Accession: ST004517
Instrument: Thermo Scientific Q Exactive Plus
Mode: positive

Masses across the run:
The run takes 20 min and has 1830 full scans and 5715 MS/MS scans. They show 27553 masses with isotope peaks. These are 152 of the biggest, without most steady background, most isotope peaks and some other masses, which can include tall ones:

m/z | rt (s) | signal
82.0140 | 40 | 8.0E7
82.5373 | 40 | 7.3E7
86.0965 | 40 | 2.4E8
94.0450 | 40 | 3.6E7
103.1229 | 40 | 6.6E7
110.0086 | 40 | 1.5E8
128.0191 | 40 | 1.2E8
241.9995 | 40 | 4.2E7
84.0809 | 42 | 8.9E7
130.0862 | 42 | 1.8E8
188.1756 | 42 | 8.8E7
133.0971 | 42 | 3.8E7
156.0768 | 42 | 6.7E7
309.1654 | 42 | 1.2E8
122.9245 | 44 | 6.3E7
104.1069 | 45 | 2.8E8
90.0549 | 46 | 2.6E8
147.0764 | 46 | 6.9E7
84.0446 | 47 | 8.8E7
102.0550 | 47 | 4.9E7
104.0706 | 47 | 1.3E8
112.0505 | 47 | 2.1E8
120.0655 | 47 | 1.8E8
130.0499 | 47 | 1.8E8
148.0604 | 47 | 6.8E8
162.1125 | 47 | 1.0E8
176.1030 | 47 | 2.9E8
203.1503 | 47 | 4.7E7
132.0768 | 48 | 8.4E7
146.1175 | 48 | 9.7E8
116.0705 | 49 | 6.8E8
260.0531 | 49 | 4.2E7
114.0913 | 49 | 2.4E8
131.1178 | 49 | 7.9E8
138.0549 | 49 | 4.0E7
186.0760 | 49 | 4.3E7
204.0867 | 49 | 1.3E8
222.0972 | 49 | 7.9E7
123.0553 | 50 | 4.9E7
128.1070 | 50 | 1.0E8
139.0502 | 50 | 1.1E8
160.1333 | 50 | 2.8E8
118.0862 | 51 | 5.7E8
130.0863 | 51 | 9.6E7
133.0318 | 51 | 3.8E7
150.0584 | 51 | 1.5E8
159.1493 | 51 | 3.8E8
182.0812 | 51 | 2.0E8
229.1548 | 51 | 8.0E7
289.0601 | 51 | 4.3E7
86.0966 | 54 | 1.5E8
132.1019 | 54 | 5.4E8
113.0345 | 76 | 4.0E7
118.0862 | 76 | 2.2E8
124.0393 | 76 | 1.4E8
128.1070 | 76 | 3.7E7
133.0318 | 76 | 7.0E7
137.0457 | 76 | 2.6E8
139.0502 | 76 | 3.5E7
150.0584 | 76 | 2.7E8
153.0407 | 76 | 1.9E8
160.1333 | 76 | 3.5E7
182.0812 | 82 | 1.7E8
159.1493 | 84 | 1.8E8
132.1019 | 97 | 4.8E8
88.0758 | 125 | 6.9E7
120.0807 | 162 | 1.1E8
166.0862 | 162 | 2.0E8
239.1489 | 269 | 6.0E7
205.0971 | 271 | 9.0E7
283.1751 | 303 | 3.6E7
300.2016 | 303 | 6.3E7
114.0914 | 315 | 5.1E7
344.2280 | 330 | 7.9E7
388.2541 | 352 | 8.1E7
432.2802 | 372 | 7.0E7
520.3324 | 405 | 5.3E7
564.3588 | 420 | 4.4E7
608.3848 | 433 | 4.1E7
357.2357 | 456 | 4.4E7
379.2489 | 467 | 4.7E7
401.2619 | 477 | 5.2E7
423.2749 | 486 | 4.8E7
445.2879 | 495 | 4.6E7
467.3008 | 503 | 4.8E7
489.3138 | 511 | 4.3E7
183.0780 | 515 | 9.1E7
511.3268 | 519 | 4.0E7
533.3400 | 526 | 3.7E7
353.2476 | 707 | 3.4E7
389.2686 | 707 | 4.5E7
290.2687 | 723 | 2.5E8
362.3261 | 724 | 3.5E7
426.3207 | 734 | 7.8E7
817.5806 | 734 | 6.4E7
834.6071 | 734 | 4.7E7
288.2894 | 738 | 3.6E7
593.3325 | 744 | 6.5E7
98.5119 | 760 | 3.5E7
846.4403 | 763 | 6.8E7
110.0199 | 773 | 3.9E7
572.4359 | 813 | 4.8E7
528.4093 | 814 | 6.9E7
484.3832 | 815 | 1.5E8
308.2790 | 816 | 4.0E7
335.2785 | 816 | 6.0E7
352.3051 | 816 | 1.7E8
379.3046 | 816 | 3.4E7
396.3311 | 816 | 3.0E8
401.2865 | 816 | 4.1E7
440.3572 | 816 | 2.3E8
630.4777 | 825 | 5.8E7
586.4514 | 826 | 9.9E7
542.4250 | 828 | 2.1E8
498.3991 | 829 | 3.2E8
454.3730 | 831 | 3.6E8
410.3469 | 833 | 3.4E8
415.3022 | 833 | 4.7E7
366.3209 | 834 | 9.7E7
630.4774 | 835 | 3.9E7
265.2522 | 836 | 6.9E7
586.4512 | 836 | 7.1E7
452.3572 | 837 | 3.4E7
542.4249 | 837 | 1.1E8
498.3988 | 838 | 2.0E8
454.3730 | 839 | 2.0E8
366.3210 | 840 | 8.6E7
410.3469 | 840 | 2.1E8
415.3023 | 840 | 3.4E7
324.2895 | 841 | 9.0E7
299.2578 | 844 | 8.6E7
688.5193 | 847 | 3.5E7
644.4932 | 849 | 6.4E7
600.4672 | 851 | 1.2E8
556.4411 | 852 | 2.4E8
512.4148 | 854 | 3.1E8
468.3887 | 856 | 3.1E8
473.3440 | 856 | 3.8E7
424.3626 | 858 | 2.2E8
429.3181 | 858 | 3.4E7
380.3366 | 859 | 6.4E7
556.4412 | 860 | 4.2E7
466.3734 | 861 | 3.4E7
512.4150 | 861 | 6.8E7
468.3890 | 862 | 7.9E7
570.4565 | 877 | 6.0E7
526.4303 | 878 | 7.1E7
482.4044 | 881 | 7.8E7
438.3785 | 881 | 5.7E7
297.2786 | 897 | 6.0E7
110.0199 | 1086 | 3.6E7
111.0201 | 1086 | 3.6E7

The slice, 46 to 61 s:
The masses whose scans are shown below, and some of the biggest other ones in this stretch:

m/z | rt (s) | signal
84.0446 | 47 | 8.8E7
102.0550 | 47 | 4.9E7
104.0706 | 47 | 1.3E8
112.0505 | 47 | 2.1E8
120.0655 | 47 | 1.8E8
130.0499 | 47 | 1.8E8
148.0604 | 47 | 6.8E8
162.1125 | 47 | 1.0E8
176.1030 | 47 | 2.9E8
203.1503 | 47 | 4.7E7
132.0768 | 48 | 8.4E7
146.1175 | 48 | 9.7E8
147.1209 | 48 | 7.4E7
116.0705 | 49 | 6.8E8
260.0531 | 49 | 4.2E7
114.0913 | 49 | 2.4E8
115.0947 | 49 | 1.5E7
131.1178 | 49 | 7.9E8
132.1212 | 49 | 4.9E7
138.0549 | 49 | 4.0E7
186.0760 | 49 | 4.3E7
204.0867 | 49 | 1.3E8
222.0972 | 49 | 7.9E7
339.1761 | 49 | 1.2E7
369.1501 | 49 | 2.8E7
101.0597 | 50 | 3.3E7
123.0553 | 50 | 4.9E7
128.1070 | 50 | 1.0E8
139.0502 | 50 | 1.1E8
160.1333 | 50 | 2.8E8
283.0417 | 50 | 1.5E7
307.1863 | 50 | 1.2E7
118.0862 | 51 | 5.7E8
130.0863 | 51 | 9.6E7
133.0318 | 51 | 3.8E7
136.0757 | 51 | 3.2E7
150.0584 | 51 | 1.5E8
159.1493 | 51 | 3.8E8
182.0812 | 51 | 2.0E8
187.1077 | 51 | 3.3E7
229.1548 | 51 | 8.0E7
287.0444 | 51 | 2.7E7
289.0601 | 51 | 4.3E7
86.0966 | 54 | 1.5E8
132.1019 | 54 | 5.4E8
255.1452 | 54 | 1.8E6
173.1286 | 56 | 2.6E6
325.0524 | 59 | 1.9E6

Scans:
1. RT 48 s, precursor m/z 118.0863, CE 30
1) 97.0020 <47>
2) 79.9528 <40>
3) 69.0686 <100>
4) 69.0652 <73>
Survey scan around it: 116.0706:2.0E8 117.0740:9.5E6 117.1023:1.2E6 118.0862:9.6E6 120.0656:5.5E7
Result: Ion formula C5H12NO2+; adduct and structure open. Some main peaks are unassigned, so the spectrum may be mixed.

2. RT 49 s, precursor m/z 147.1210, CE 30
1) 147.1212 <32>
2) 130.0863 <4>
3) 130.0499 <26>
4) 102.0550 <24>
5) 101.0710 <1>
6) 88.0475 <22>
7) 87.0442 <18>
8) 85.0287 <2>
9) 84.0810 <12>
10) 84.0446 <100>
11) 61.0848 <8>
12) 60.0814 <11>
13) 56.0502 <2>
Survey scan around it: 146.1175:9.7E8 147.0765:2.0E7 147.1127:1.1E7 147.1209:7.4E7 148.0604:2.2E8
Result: Ion formula C7H16NO2+; adduct and structure open. The selected precursor is its M+1 isotope peak.

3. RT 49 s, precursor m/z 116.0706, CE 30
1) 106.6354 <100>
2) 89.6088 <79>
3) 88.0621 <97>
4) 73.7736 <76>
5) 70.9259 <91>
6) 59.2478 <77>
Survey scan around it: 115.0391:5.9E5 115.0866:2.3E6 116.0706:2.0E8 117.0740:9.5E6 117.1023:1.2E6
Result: Ion formula C5H10NO2+; adduct and structure open. May be an in-source fragment. Some main peaks are unassigned, so the spectrum may be mixed.

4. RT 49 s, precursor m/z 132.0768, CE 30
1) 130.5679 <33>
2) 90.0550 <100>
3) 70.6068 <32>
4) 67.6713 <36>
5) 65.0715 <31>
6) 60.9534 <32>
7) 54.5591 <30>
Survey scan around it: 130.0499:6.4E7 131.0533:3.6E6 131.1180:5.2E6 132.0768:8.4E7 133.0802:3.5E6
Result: Likely formula C4H9N3O2 ([M+H]+, ion C4H10N3O2+). Some main peaks are unassigned, so the spectrum may be mixed.

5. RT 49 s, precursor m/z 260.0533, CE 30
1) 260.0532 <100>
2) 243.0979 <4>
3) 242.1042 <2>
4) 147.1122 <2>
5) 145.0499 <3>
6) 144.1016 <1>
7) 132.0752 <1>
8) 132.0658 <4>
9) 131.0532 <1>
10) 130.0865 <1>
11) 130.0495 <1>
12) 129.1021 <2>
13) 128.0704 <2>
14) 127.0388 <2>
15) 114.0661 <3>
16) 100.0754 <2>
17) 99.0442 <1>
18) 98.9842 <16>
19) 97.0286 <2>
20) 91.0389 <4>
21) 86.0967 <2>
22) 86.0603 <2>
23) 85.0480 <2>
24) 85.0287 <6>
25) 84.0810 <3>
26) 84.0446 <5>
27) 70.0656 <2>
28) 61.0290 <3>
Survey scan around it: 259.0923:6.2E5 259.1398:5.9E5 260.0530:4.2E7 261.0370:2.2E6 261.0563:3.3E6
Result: [M+K]+ of C8H15NO6; probably N-acetylglucosamine, CC(=O)NC1C(O)OC(CO)C(O)C1O or a near isomer. Likely class: Organooxygen compounds. This ion alone may not settle the call.
Assigned peaks: 61.0290 = C2H5O2+; 70.0656 = C4H8N+; 84.0446 = C4H6NO+; 84.0810 = C5H10N+; 85.0287 = C4H5O2+; 86.0603 = C4H8NO+; 86.0967 = C5H12N+; 91.0389 = C3H7O3+; 97.0286 = C5H5O2+; 98.9842 = C2H4KO2+; 99.0442 = C5H7O2+; 100.0754 = C5H10NO+; 127.0388 = C6H7O3+; 128.0704 = C6H10NO2+; 130.0495 = C5H8NO3+; 130.0865 = C6H12NO2+; 132.0658 = C5H10NO3+; 145.0499 = C6H9O4+; 260.0532 = C8H15KNO6+ (precursor)

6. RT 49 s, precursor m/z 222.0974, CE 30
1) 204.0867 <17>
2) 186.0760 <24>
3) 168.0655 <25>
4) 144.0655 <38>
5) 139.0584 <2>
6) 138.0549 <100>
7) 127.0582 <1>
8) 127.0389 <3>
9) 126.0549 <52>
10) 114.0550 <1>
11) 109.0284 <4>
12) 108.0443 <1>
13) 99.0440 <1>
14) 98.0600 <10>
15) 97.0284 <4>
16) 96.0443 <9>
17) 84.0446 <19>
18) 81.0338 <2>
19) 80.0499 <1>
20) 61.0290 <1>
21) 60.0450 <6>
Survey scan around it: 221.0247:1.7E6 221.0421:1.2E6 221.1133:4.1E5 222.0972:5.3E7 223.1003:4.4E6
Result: Appears at about the same time as scan 5, and the two masses fit one molecule, C8H15NO6, as [M+K]+ there and [M+H]+ here. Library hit: N-acetylglucosamine; C8H15NO6; [M+H]+; CC(O)=NC1C(O)OC(CO)C(O)C1O. Ambiguous: N-Acetyl-D-Mannosamine (CC(O)=NC(C=O)C(O)C(O)C(O)CO) fits too. (Organic oxygen compounds / Organooxygen compounds).
Assigned peaks: 60.0450 = C2H6NO+; 81.0338 = C5H5O+; 84.0446 = C4H6NO+; 96.0443 = C5H6NO+; 97.0284 = C5H5O2+; 98.0600 = C5H8NO+; 109.0284 = C6H5O2+; 126.0549 = C6H8NO2+; 127.0389 = C6H7O3+; 138.0549 = C7H8NO2+; 144.0655 = C6H10NO3+; 168.0655 = C8H10NO3+; 186.0760 = C8H12NO4+; 204.0867 = C8H14NO5+

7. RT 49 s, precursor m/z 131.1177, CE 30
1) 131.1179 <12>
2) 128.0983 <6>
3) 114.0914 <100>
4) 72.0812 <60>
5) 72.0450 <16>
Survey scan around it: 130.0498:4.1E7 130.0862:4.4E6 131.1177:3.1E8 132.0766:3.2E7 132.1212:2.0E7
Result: C6H14N2O, seen as [M+H]+; assigned to N-acetylputrescine, CC(=O)NCCCCN. Likely class: Carboximidic acids and derivatives.
Assigned peaks: 72.0450 = C3H6NO+; 72.0812 = C4H10N+ (piece *CCCCN); 114.0914 = C6H12NO+; 131.1179 = C6H15N2O+ (precursor)
Chance of each structure for C6H14N2O [M+H]+: N-acetylputrescine, CC(=O)NCCCCN 1.00; not listed 0.00

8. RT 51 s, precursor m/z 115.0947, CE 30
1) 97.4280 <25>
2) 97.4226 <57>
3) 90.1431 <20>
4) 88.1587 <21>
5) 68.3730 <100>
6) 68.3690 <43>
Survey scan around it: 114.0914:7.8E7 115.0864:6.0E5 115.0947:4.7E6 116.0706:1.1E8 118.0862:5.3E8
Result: Best ion formula, uncertain: C6H12NO+. The selected precursor is its M+1 isotope peak.

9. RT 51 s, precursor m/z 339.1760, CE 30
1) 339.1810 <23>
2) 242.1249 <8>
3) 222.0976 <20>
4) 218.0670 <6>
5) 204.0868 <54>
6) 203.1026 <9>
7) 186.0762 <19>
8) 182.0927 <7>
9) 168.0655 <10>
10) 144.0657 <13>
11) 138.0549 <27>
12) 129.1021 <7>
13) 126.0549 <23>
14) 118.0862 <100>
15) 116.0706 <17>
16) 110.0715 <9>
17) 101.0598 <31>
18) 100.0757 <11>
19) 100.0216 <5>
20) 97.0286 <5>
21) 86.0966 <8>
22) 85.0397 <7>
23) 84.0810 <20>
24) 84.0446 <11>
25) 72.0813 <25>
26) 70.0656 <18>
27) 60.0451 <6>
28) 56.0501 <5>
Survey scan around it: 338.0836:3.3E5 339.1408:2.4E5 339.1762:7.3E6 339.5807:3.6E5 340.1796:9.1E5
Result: Formula candidates: C13H27N2O8+, score 0.71. If right, neutral C13H26N2O8, [M+H]+. Assuming C13H27N2O8+: fragments: 222.0976 C8H16NO6+, 204.0868 C8H14NO5+, 203.1026 C8H15N2O4+, 186.0762 C8H12NO4+, 168.0655 C8H10NO3+, 144.0657 C6H10NO3+, 138.0549 C7H8NO2+, 129.1021 C6H13N2O+, 126.0549 C6H8NO2+, 118.0862 C5H12NO2+, 116.0706 C5H10NO2+, 101.0598 C5H9O2+, 100.0757 C5H10NO+, 97.0286 C5H5O2+, 86.0966 C5H12N+, 85.0397 C3H5N2O+, 84.0810 C5H10N+, 84.0446 C4H6NO+, 72.0813 C4H10N+, 70.0656 C4H8N+, 60.0451 C2H6NO+, 56.0501 C3H6N+.

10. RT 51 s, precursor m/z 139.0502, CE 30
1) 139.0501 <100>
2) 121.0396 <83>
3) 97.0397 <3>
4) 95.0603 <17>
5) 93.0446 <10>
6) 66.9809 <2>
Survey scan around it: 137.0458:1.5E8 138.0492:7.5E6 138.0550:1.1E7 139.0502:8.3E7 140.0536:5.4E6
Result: Likely Urocanic acid, O=C(O)C=Cc1cnc[nH]1 (C6H6N2O2, [M+H]+). Likely class: Azoles.
Assigned peaks: 93.0446 = C5H5N2+; 95.0603 = C5H7N2+; 121.0396 = C6H5N2O+; 139.0501 = C6H7N2O2+ (precursor)
Chance of each structure for C6H6N2O2 [M+H]+: Urocanic acid, O=C(O)C=Cc1cnc[nH]1 0.81; not listed 0.19

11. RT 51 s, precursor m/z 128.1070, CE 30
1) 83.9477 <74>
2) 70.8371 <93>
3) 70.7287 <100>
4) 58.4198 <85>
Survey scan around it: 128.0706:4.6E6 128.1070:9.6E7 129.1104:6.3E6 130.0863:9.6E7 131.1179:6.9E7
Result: Best ion formula, uncertain: C7H14NO+. This scan alone may not settle the call. Some main peaks are unassigned, so the spectrum may be mixed.

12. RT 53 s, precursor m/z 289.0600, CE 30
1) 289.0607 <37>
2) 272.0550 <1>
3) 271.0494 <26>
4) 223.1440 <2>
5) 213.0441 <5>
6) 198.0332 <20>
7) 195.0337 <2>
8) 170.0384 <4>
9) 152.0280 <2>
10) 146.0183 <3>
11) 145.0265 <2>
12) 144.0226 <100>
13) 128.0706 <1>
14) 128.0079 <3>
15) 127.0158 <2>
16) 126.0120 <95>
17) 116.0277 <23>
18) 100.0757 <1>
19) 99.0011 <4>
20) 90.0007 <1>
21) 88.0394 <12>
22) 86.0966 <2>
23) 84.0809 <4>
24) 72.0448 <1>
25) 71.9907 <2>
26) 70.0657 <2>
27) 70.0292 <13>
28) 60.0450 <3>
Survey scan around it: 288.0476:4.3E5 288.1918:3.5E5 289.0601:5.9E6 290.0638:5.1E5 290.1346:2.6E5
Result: Formula C9H12N4O5S ([M+H]+), rings plus double bonds: 6. No structure assigned.
Assigned peaks: 70.0292 = C3H4NO+; 84.0809 = C5H10N+; 88.0394 = C3H6NO2+; 99.0011 = C3H3N2S+; 116.0277 = C3H6N3S+; 126.0120 = C4H4N3S+; 144.0226 = C4H6N3OS+; 198.0332 = C7H8N3O2S+; 213.0441 = C7H9N4O2S+; 271.0494 = C9H11N4O4S+; 289.0607 = C9H13N4O5S+ (precursor)

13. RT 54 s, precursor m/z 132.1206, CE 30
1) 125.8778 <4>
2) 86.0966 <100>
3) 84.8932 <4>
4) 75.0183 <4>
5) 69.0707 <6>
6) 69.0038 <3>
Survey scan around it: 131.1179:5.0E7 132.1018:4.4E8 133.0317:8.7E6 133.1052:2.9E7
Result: Best ion formula, uncertain: C6H15N2O+. The selected precursor is its M+1 isotope peak. The spectrum may be mixed.

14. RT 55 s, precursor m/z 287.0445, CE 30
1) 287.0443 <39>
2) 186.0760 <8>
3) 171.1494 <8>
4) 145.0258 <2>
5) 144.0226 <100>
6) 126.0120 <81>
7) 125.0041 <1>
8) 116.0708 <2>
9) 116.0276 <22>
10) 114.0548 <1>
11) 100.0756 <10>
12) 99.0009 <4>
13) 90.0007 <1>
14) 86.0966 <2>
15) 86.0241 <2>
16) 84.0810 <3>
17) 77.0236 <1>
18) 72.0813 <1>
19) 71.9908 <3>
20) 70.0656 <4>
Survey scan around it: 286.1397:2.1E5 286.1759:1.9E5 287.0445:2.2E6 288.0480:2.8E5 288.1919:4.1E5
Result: Ion formula C9H11N4O5S+; adduct and structure open.
Assigned peaks: 70.0656 = C4H8N+; 99.0009 = C3H3N2S+; 116.0276 = C3H6N3S+; 126.0120 = C4H4N3S+; 144.0226 = C4H6N3OS+; 287.0443 = C9H11N4O5S+ (precursor)

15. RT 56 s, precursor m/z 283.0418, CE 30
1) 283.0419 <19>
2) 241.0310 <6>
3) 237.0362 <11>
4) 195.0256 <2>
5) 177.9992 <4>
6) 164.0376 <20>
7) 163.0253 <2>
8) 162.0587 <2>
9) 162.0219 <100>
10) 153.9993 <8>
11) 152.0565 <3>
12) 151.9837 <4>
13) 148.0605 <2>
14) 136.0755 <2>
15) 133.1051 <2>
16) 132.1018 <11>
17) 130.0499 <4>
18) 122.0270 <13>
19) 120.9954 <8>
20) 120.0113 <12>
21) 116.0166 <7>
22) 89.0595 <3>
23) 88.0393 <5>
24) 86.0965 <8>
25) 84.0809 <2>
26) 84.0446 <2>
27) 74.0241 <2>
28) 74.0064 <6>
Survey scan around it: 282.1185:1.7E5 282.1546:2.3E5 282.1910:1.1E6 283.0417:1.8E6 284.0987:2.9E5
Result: Likely n-monoacetylcystine, CC(=O)NC(CSSCC(N)C(=O)O)C(=O)O (C8H14N2O5S2, [M+H]+). Likely class: Carboxylic acids and derivatives.
Assigned peaks: 74.0064 = C2H4NS+; 86.0965 = C5H12N+; 88.0393 = C3H6NO2+; 116.0166 = C4H6NOS+; 120.0113 = C3H6NO2S+; 120.9954 = C3H5O3S+; 122.0270 = C3H8NO2S+; 132.1018 = C6H14NO2+; 153.9993 = C3H8NO2S2+; 162.0219 = C5H8NO3S+ (piece *SCC(NC(C)=O)C(=O)O); 164.0376 = C5H10NO3S+ (piece *SCC(NC(C)=O)C(=O)O); 177.9992 = C5H8NO2S2+; 237.0362 = C7H13N2O3S2+; 241.0310 = C6H13N2O4S2+; 283.0419 = C8H15N2O5S2+ (precursor)
Chance of each structure for C8H14N2O5S2 [M+H]+: n-monoacetylcystine, CC(=O)NC(CSSCC(N)C(=O)O)C(=O)O 0.73; not listed 0.27

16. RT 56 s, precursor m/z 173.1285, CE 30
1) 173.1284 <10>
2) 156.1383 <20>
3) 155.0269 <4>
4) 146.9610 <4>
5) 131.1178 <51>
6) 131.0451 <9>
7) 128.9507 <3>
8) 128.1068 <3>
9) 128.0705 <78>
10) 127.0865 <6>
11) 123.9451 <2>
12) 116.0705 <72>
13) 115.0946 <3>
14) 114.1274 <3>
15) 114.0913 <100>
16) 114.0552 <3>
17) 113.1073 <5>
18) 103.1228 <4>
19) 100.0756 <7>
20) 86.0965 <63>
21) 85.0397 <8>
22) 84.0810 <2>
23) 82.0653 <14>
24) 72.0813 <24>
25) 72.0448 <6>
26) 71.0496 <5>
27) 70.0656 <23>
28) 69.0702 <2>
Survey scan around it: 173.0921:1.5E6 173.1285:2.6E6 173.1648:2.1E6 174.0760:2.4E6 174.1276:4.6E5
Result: Formula C8H16N2O2, ion [M+H]+. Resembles N-(4-acetamidobutyl)acetamide (CC(=O)NCCCCNC(C)=O) but not peak for peak; possibly an isomer. Belongs to Organic acids and derivatives / Carboxylic acids and derivatives.
Assigned peaks: 69.0702 = C5H9+; 70.0656 = C4H8N+; 71.0496 = C4H7O+; 72.0448 = C3H6NO+; 72.0813 = C4H10N+; 84.0810 = C5H10N+; 86.0965 = C5H12N+; 100.0756 = C5H10NO+; 103.1228 = C5H15N2+; 113.1073 = C6H13N2+; 114.0913 = C6H12NO+; 128.0705 = C6H10NO2+; 128.1068 = C7H14NO+; 131.1178 = C6H15N2O+; 173.1284 = C8H17N2O2+ (precursor)

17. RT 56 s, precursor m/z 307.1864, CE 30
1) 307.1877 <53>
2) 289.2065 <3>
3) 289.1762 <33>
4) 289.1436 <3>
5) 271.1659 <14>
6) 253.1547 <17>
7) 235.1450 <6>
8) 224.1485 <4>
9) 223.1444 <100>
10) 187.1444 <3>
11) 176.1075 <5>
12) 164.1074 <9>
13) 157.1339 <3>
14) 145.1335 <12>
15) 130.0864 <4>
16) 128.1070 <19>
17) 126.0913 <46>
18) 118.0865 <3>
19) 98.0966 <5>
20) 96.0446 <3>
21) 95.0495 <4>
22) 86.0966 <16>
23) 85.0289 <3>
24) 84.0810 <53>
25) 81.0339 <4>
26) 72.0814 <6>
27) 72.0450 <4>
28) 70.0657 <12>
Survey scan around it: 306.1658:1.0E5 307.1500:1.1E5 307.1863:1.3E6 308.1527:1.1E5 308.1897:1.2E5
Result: Likely formula C13H26N2O6 ([M+H]+, ion C13H27N2O6+). Likely class: Organooxygen compounds.
Assigned peaks: 70.0657 = C4H8N+; 72.0814 = C4H10N+; 84.0810 = C5H10N+; 86.0966 = C5H12N+; 98.0966 = C6H12N+; 126.0913 = C7H12NO+; 128.1070 = C7H14NO+; 145.1335 = C7H17N2O+; 164.1074 = C10H14NO+; 176.1075 = C11H14NO+; 223.1444 = C12H19N2O2+; 235.1450 = C13H19N2O2+; 253.1547 = C13H21N2O3+; 271.1659 = C13H23N2O4+; 289.1762 = C13H25N2O5+; 307.1877 = C13H27N2O6+ (precursor)
Chance of each structure for C13H26N2O6 [M+H]+: CC(=O)NCCCCCNCC(=O)C(O)C(O)C(O)CO (in silico) 0.18; CC(=O)NCCCCCNCC1(O)OC(CO)C(O)C1O (in silico) 0.03; not listed 0.79

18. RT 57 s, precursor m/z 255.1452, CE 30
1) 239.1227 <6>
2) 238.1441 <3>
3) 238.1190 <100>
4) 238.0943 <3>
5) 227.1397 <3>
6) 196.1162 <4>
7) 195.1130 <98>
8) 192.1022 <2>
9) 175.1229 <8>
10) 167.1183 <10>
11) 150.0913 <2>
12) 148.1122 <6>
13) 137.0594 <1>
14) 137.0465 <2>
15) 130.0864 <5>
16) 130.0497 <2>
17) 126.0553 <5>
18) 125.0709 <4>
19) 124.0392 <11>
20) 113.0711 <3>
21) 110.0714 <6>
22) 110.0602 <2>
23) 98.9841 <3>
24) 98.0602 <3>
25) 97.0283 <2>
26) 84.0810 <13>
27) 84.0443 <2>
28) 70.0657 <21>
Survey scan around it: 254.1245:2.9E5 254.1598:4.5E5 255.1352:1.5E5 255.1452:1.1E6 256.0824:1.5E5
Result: Likely formula C11H18N4O3 ([M+H]+, ion C11H19N4O3+).
Assigned peaks: 70.0657 = C4H8N+; 84.0810 = C5H10N+; 110.0714 = C5H8N3+; 124.0392 = C6H6NO2+; 126.0553 = C6H8NO2+; 130.0864 = C6H12NO2+; 148.1122 = C10H14N+; 167.1183 = C9H15N2O+; 195.1130 = C10H15N2O2+; 238.1190 = C11H16N3O3+
Chance of each structure for C11H18N4O3 [M+H]+: NC(=O)NCCCC1NC(=O)C2CCCN2C1=O (in silico) 0.22; not listed 0.78

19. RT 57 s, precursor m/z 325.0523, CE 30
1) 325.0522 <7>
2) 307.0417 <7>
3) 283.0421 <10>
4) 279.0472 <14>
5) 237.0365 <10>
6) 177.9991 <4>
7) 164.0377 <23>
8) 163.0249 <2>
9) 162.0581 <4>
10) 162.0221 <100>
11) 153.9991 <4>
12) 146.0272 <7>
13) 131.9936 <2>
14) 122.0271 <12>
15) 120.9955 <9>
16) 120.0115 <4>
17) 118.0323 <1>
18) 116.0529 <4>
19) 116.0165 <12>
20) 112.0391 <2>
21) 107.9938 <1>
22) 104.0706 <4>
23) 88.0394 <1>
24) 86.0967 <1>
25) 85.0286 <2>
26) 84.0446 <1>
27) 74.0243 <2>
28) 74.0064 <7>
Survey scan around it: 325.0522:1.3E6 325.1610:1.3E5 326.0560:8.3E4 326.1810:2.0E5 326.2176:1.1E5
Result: C10H16N2O6S2, seen as [M+H]+. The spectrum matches N,N'-Diacetyl-L-cystine, CC(=O)NC(CSSCC(NC(C)=O)C(=O)O)C(=O)O (MSI level 2). Isomers are not excluded. Belongs to Organic acids and derivatives > Carboxylic acids and derivatives.
Assigned peaks: 74.0064 = C2H4NS+; 74.0243 = C2H4NO2+; 116.0165 = C4H6NOS+; 120.0115 = C3H6NO2S+; 120.9955 = C3H5O3S+; 122.0271 = C3H8NO2S+; 146.0272 = C5H8NO2S+; 153.9991 = C3H8NO2S2+; 162.0221 = C5H8NO3S+ (piece *SCC(NC(C)=O)C(=O)O); 164.0377 = C5H10NO3S+ (piece *SCC(NC(C)=O)C(=O)O); 177.9991 = C5H8NO2S2+; 237.0365 = C7H13N2O3S2+; 279.0472 = C9H15N2O4S2+; 283.0421 = C8H15N2O5S2+; 325.0522 = C10H17N2O6S2+ (precursor)

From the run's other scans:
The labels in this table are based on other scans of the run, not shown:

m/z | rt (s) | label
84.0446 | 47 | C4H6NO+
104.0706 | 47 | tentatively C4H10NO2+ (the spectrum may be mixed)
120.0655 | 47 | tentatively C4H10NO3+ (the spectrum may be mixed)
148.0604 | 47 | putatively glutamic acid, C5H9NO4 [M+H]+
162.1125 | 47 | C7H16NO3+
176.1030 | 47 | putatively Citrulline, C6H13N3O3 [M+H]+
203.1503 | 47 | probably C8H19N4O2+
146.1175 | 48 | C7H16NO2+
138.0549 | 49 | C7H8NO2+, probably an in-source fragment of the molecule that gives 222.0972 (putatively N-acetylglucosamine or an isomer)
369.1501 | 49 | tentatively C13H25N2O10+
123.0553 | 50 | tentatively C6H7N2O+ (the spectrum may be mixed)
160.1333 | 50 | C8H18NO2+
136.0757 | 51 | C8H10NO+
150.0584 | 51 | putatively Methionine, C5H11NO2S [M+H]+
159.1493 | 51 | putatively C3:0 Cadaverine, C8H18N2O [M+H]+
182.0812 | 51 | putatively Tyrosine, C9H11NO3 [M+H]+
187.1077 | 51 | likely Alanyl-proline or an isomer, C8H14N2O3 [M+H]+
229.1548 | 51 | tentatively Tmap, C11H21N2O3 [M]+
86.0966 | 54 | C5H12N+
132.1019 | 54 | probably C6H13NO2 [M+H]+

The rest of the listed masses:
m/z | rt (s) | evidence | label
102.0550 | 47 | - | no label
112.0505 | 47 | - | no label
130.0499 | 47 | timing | probably [M+H-H2O]+ of the molecule that gives 148.0604 (putatively glutamic acid)
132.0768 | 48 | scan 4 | probably C4H9N3O2 [M+H]+ (the spectrum may be mixed)
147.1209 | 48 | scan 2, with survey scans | probably an isotope peak of 146.1175
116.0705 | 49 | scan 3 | probably C5H10NO2+ (the spectrum may be mixed)
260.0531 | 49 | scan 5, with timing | probably [M+K]+ of the molecule that gives 222.0972 (putatively N-acetylglucosamine or an isomer)
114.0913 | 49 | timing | probably [M+H-NH3]+ of the molecule that gives 131.1178 (N-acetylputrescine)
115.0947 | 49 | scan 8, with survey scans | probably an isotope peak of 114.0913
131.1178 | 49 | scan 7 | N-acetylputrescine, C6H14N2O [M+H]+
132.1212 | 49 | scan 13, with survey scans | probably an isotope peak of 131.1178
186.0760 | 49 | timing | probably [M+H-2H2O]+ of the molecule that gives 222.0972 (putatively N-acetylglucosamine or an isomer)
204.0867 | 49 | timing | probably [M+H-H2O]+ of the molecule that gives 222.0972 (putatively N-acetylglucosamine or an isomer)
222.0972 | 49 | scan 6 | putatively N-acetylglucosamine or an isomer, C8H15NO6 [M+H]+
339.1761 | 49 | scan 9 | no label
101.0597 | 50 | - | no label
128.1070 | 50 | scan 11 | tentatively C7H14NO+ (the spectrum may be mixed)
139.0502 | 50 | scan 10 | likely Urocanic acid, C6H6N2O2 [M+H]+
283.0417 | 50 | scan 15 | likely n-monoacetylcystine, C8H14N2O5S2 [M+H]+
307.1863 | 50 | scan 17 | probably C13H26N2O6 [M+H]+
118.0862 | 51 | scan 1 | probably C5H12NO2+ (the spectrum may be mixed)
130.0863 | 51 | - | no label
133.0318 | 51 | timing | probably [M+H-NH3]+ of the molecule that gives 150.0584 (putatively Methionine)
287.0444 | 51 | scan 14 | C9H11N4O5S+
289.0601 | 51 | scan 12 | probably C9H12N4O5S [M+H]+
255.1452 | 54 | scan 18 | probably C11H18N4O3 [M+H]+
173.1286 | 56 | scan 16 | tentatively N-(4-acetamidobutyl)acetamide or an isomer, C8H16N2O2 [M+H]+
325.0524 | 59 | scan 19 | putatively N,N'-Diacetyl-L-cystine, C10H16N2O6S2 [M+H]+

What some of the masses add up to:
- At 47 s, 2 masses probably come from one molecule, putatively glutamic acid (C5H9NO4): 148.0604 [M+H]+ and 130.0499 [M+H-H2O]+.
- At 49 s, 2 masses probably come from one molecule, N-acetylputrescine (C6H14N2O): 131.1178 [M+H]+ and 114.0913 [M+H-NH3]+.
- At 49 s, 5 masses probably come from one molecule, putatively N-acetylglucosamine or an isomer (C8H15NO6): 222.0972 [M+H]+, 260.0531 [M+K]+, 204.0867 [M+H-H2O]+, 186.0760 [M+H-2H2O]+ and 138.0549 fragment.
- At 51 s, 2 masses probably come from one molecule, putatively Methionine (C5H11NO2S): 150.0584 [M+H]+ and 133.0318 [M+H-NH3]+.